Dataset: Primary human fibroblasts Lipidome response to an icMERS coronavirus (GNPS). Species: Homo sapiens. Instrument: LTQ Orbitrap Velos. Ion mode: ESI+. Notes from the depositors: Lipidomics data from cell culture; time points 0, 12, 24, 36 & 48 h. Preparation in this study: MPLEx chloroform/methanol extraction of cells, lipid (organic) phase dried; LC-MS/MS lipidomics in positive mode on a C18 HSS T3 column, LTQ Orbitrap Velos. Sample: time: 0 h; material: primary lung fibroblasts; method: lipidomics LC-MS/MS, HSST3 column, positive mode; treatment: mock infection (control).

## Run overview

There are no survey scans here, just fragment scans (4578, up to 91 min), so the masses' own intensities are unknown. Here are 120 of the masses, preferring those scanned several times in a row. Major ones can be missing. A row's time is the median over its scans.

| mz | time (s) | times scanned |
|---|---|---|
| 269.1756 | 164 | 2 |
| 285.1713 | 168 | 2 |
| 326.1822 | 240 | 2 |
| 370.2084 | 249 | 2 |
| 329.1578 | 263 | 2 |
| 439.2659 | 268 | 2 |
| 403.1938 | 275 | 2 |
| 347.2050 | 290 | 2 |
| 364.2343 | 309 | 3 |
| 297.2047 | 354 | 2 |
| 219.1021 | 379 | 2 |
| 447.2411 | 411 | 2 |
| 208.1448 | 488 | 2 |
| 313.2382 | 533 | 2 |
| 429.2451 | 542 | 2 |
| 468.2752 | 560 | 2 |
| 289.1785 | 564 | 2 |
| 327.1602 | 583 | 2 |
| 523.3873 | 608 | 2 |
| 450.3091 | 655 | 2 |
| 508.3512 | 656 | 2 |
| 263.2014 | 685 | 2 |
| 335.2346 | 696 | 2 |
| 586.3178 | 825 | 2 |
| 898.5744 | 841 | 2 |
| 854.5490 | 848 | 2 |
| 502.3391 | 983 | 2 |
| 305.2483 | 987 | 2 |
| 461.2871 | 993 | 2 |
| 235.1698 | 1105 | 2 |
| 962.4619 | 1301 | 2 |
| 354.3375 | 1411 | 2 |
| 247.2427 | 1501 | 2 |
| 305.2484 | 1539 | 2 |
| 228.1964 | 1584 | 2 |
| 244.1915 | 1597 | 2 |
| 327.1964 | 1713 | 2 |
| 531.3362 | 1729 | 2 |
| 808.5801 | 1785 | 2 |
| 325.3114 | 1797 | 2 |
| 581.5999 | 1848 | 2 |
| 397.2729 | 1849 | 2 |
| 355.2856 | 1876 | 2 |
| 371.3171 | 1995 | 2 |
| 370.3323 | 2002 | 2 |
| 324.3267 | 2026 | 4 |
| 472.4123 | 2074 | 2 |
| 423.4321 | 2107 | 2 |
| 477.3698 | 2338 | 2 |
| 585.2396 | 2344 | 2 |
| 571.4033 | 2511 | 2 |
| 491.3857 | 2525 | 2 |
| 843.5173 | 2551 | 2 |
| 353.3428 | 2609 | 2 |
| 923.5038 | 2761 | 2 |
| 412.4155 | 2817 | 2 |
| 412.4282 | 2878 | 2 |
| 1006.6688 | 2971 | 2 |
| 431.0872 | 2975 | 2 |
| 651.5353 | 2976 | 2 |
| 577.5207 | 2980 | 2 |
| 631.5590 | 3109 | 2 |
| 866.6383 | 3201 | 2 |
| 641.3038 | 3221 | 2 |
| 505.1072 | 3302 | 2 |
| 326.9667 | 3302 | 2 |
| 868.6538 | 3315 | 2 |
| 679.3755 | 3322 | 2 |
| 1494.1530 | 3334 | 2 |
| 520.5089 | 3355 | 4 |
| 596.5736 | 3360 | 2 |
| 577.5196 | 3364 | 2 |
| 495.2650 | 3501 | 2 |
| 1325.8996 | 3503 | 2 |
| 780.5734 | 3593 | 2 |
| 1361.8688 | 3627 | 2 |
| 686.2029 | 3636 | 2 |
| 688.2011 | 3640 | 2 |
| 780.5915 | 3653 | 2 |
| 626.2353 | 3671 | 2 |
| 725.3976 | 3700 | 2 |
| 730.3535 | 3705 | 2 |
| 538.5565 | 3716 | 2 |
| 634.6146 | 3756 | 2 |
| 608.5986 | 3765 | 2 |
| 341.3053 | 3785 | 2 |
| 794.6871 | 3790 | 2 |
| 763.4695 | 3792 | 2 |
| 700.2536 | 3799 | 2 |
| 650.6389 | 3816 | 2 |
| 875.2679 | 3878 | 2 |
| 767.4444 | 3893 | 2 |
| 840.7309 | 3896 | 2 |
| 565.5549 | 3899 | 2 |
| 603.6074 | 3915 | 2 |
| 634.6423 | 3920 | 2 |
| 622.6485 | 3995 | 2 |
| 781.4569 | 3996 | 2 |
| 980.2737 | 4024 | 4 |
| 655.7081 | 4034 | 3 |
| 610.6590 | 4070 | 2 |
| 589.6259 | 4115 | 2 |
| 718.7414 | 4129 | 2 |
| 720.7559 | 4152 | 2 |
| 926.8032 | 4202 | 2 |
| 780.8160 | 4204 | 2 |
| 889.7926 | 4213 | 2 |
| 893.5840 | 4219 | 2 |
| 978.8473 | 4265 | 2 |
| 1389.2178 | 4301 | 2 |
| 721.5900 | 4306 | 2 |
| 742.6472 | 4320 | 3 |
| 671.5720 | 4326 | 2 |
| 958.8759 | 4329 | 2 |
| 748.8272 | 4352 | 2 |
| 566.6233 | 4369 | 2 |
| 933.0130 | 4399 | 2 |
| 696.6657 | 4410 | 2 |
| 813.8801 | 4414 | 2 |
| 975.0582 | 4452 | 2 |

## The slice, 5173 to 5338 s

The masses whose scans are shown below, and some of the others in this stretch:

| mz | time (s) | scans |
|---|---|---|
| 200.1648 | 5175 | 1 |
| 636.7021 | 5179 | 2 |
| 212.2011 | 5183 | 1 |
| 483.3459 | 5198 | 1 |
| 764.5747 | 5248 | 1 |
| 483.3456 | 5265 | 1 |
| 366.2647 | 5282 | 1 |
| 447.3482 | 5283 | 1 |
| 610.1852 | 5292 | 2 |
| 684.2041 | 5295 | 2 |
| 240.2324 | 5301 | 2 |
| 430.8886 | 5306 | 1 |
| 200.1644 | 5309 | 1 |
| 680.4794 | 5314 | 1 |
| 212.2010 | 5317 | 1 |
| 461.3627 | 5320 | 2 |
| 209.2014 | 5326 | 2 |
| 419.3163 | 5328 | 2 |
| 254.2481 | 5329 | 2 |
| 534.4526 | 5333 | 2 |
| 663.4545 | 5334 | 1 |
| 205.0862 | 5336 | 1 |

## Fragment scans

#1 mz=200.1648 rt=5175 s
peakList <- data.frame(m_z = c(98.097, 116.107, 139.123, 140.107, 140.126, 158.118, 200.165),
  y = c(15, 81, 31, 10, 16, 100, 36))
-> Likely formula C11H21NO2 ([M+H]+, ion C11H22NO2+).
Annotated peaks:
  200.165: C11H22NO2+ precursor
  158.118: C8H16NO2+ loss of C3H6
  140.107: C8H14NO+ loss of C3H8O
  116.107: C6H14NO+ loss of C5H8O
  98.097: C6H12N+ loss of C5H10O2

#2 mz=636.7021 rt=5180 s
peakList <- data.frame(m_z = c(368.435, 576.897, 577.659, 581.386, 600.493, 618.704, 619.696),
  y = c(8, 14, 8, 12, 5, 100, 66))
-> Best ion formula, uncertain: C43H90NO+.

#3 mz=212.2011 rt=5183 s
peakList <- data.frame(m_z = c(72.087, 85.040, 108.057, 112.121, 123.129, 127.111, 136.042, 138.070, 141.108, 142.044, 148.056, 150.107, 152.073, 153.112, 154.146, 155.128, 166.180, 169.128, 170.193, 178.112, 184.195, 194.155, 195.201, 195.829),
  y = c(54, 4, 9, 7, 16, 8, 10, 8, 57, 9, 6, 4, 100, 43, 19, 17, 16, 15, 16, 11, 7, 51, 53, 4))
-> Best ion formula, uncertain: C13H26NO+. Some main peaks are unassigned, so the spectrum may be mixed.

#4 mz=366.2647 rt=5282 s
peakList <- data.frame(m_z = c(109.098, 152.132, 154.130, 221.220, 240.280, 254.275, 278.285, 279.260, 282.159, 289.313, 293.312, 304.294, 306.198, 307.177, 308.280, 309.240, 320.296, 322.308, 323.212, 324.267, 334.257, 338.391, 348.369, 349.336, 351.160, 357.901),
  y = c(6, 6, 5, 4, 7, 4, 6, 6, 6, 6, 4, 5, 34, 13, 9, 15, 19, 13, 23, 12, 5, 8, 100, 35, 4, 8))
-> Best ion formula, uncertain: C21H36NO4+. This scan alone may not settle the call. Some main peaks are unassigned, so the spectrum may be mixed.

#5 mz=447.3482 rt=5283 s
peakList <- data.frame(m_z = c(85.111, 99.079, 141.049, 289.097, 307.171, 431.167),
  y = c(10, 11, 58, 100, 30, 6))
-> Best ion formula, uncertain: C28H47O4+. Some main peaks are unassigned, so the spectrum may be mixed.

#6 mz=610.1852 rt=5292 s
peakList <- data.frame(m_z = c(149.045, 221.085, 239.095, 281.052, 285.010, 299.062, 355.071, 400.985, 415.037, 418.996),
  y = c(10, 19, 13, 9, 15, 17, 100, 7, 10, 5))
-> Likely siloxane background ion.

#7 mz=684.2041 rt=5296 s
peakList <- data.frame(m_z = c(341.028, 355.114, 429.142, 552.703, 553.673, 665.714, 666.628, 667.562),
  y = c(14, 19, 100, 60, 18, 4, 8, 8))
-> Likely siloxane background ion. This scan alone may not settle the call.

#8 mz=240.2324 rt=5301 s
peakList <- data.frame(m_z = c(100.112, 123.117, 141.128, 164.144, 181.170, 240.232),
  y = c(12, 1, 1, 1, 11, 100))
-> Best ion formula, uncertain: C15H30NO+.
Annotated peaks:
  240.232: C15H30NO+ precursor
  141.128: C9H17O+ loss of C6H13N
  123.117: C9H15+ loss of C6H15NO
  100.112: C6H14N+ loss of C9H16O

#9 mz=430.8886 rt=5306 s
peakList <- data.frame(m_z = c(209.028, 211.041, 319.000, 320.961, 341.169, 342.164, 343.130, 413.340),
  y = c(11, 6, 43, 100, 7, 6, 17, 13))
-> Likely inorganic or metal-containing ion. This scan alone may not settle the call.

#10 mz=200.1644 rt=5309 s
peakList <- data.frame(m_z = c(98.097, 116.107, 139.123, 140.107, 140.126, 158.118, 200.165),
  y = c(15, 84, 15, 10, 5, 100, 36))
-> Likely formula C11H21NO2 ([M+H]+, ion C11H22NO2+).
Annotated peaks:
  200.165: C11H22NO2+ precursor
  158.118: C8H16NO2+ loss of C3H6
  140.107: C8H14NO+ loss of C3H8O
  116.107: C6H14NO+ loss of C5H8O
  98.097: C6H12N+ loss of C5H10O2

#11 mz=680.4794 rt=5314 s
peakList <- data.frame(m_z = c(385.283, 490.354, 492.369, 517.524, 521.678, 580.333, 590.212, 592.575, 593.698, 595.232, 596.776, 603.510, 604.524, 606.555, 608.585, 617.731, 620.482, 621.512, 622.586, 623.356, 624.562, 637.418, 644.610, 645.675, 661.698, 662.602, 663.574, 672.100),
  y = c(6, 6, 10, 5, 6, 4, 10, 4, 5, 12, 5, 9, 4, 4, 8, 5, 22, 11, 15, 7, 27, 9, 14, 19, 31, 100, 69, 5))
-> Best ion formula, uncertain: C42H67NO4P+. Another ion of the same compound would help confirm this. Some main peaks are unassigned, so the spectrum may be mixed.

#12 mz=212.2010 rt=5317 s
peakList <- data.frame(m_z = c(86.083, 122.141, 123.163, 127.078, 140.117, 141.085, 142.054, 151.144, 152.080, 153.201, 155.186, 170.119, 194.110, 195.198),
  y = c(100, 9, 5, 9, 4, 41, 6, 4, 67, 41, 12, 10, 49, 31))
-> Best ion formula, uncertain: C13H26NO+. Some main peaks are unassigned, so the spectrum may be mixed.

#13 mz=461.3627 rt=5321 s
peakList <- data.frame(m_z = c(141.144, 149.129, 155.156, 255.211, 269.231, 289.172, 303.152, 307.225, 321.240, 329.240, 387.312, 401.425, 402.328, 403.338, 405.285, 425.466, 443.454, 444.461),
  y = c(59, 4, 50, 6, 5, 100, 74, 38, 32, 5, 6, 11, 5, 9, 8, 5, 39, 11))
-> Best ion formula, uncertain: C29H49O4+. This scan alone may not settle the call. Some main peaks are unassigned, so the spectrum may be mixed.

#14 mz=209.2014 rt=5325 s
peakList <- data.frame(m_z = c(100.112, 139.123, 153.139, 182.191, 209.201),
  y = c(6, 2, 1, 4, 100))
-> Likely formula C13H24N2 ([M+H]+, ion C13H25N2+).
Annotated peaks:
  209.201: C13H25N2+ precursor
  182.191: C12H24N+ loss of HCN
  153.139: C9H17N2+ loss of C4H8
  139.123: C8H15N2+ loss of C5H10
  100.112: C6H14N+ loss of C7H11N

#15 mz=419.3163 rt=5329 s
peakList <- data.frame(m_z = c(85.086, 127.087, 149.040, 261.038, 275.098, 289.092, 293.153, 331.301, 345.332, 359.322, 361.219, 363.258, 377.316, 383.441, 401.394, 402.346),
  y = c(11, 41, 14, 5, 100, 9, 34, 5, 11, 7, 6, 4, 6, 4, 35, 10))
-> Best ion formula, uncertain: C26H43O4+. This scan alone may not settle the call. Some main peaks are unassigned, so the spectrum may be mixed.

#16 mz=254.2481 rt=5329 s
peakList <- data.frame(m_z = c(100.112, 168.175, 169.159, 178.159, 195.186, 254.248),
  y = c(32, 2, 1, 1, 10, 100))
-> Likely formula C16H31NO ([M+H]+, ion C16H32NO+).
Annotated peaks:
  254.248: C16H32NO+ precursor
  169.159: C11H21O+ loss of C5H11N
  168.175: C11H22N+ loss of C5H10O
  100.112: C6H14N+ loss of C10H18O

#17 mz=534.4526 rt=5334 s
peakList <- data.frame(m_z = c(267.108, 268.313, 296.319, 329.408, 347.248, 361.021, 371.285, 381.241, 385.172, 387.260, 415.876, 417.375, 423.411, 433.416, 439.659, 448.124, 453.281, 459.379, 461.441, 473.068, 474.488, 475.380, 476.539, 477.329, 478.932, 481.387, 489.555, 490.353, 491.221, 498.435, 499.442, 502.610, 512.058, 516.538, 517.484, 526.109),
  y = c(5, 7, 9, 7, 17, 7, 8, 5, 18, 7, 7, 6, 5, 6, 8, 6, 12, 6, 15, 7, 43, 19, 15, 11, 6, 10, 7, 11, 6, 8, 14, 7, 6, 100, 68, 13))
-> Best ion formula, uncertain: C33H60NO4+. This scan alone may not settle the call.

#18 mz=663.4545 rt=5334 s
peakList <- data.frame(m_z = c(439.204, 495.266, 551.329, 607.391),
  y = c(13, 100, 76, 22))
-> [M+H]+ of C42H63O4P; probably Tris(2,4-di-tert-butylphenyl)phosphate, CC(C)(C)c1ccc(OP(=O)(Oc2ccc(C(C)(C)C)cc2C(C)(C)C)Oc2ccc(C(C)(C)C)cc2C(C)(C)C)c(C(C)(C)C)c1 or a near isomer. Class: Organic phosphoric acids and derivatives.
Ranked candidates for C42H63O4P [M+H]+:
  Tris(2,4-di-tert-butylphenyl)phosphate, CC(C)(C)c1ccc(OP(=O)(Oc2ccc(C(C)(C)C)cc2C(C)(C)C)Oc2ccc(C(C)(C)C)cc2C(C)(C)C)c(C(C)(C)C)c1 49%
  tris(3,5-ditert-butylphenyl) phosphate, CC(C)(C)c1cc(OP(=O)(Oc2cc(C(C)(C)C)cc(C(C)(C)C)c2)Oc2cc(C(C)(C)C)cc(C(C)(C)C)c2)cc(C(C)(C)C)c1 4%
  something else 47%
Annotated peaks:
  607.391: C38H56O4P+ loss of C4H8
  551.329: C34H48O4P+ loss of C8H16
  495.266: C30H40O4P+ loss of C12H24
  439.204: C26H32O4P+

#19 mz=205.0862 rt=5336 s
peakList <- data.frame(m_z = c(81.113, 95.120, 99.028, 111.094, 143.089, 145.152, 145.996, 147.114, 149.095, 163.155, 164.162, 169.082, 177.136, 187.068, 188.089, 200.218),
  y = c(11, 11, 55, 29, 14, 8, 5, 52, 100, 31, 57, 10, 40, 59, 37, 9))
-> Best ion formula, uncertain: C12H13O3+. Some main peaks are unassigned, so the spectrum may be mixed.

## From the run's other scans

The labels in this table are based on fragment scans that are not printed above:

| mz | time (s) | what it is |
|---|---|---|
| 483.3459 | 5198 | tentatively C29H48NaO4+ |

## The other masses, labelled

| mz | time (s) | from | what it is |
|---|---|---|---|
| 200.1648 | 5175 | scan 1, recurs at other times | probably C11H21NO2 [M+H]+ (perhaps background, or a peak's tail) |
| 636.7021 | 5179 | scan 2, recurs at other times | tentatively C43H90NO+ (perhaps background, or a peak's tail) |
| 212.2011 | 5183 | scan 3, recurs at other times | tentatively C13H26NO+ (the spectrum may be mixed) (perhaps background, or a peak's tail) |
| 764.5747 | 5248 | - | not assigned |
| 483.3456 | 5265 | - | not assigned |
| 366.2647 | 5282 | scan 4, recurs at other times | tentatively C21H36NO4+ (the spectrum may be mixed) (perhaps background, or a peak's tail) |
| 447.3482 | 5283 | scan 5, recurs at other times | tentatively C28H47O4+ (the spectrum may be mixed) (perhaps background, or a peak's tail) |
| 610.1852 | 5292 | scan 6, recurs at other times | probably a siloxane background ion (perhaps background, or a peak's tail) |
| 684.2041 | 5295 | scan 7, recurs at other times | probably a siloxane background ion (perhaps background, or a peak's tail) |
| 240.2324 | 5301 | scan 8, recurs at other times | tentatively C15H30NO+ (perhaps background, or a peak's tail) |
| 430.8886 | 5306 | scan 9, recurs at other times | probably an inorganic or metal-containing ion (perhaps background, or a peak's tail) |
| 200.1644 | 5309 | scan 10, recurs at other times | probably C11H21NO2 [M+H]+ (perhaps background, or a peak's tail) |
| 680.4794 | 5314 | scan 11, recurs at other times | tentatively C42H67NO4P+ (the spectrum may be mixed) (perhaps background, or a peak's tail) |
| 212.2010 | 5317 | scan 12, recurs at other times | tentatively C13H26NO+ (the spectrum may be mixed) (perhaps background, or a peak's tail) |
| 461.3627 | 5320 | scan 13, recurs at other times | tentatively C29H49O4+ (the spectrum may be mixed) (perhaps background, or a peak's tail) |
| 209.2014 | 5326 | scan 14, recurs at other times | probably C13H24N2 [M+H]+ (perhaps background, or a peak's tail) |
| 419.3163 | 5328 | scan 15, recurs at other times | tentatively C26H43O4+ (the spectrum may be mixed) (perhaps background, or a peak's tail) |
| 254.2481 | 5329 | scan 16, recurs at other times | probably C16H31NO [M+H]+ (perhaps background, or a peak's tail) |
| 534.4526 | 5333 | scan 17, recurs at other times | tentatively C33H60NO4+ (perhaps background, or a peak's tail) |
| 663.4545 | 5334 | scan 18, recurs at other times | likely Tris(2,4-di-tert-butylphenyl)phosphate or an isomer, C42H63O4P [M+H]+, usually a lab contaminant (perhaps background, or a peak's tail) |
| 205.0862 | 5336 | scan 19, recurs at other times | tentatively C12H13O3+ (the spectrum may be mixed) (perhaps background, or a peak's tail) |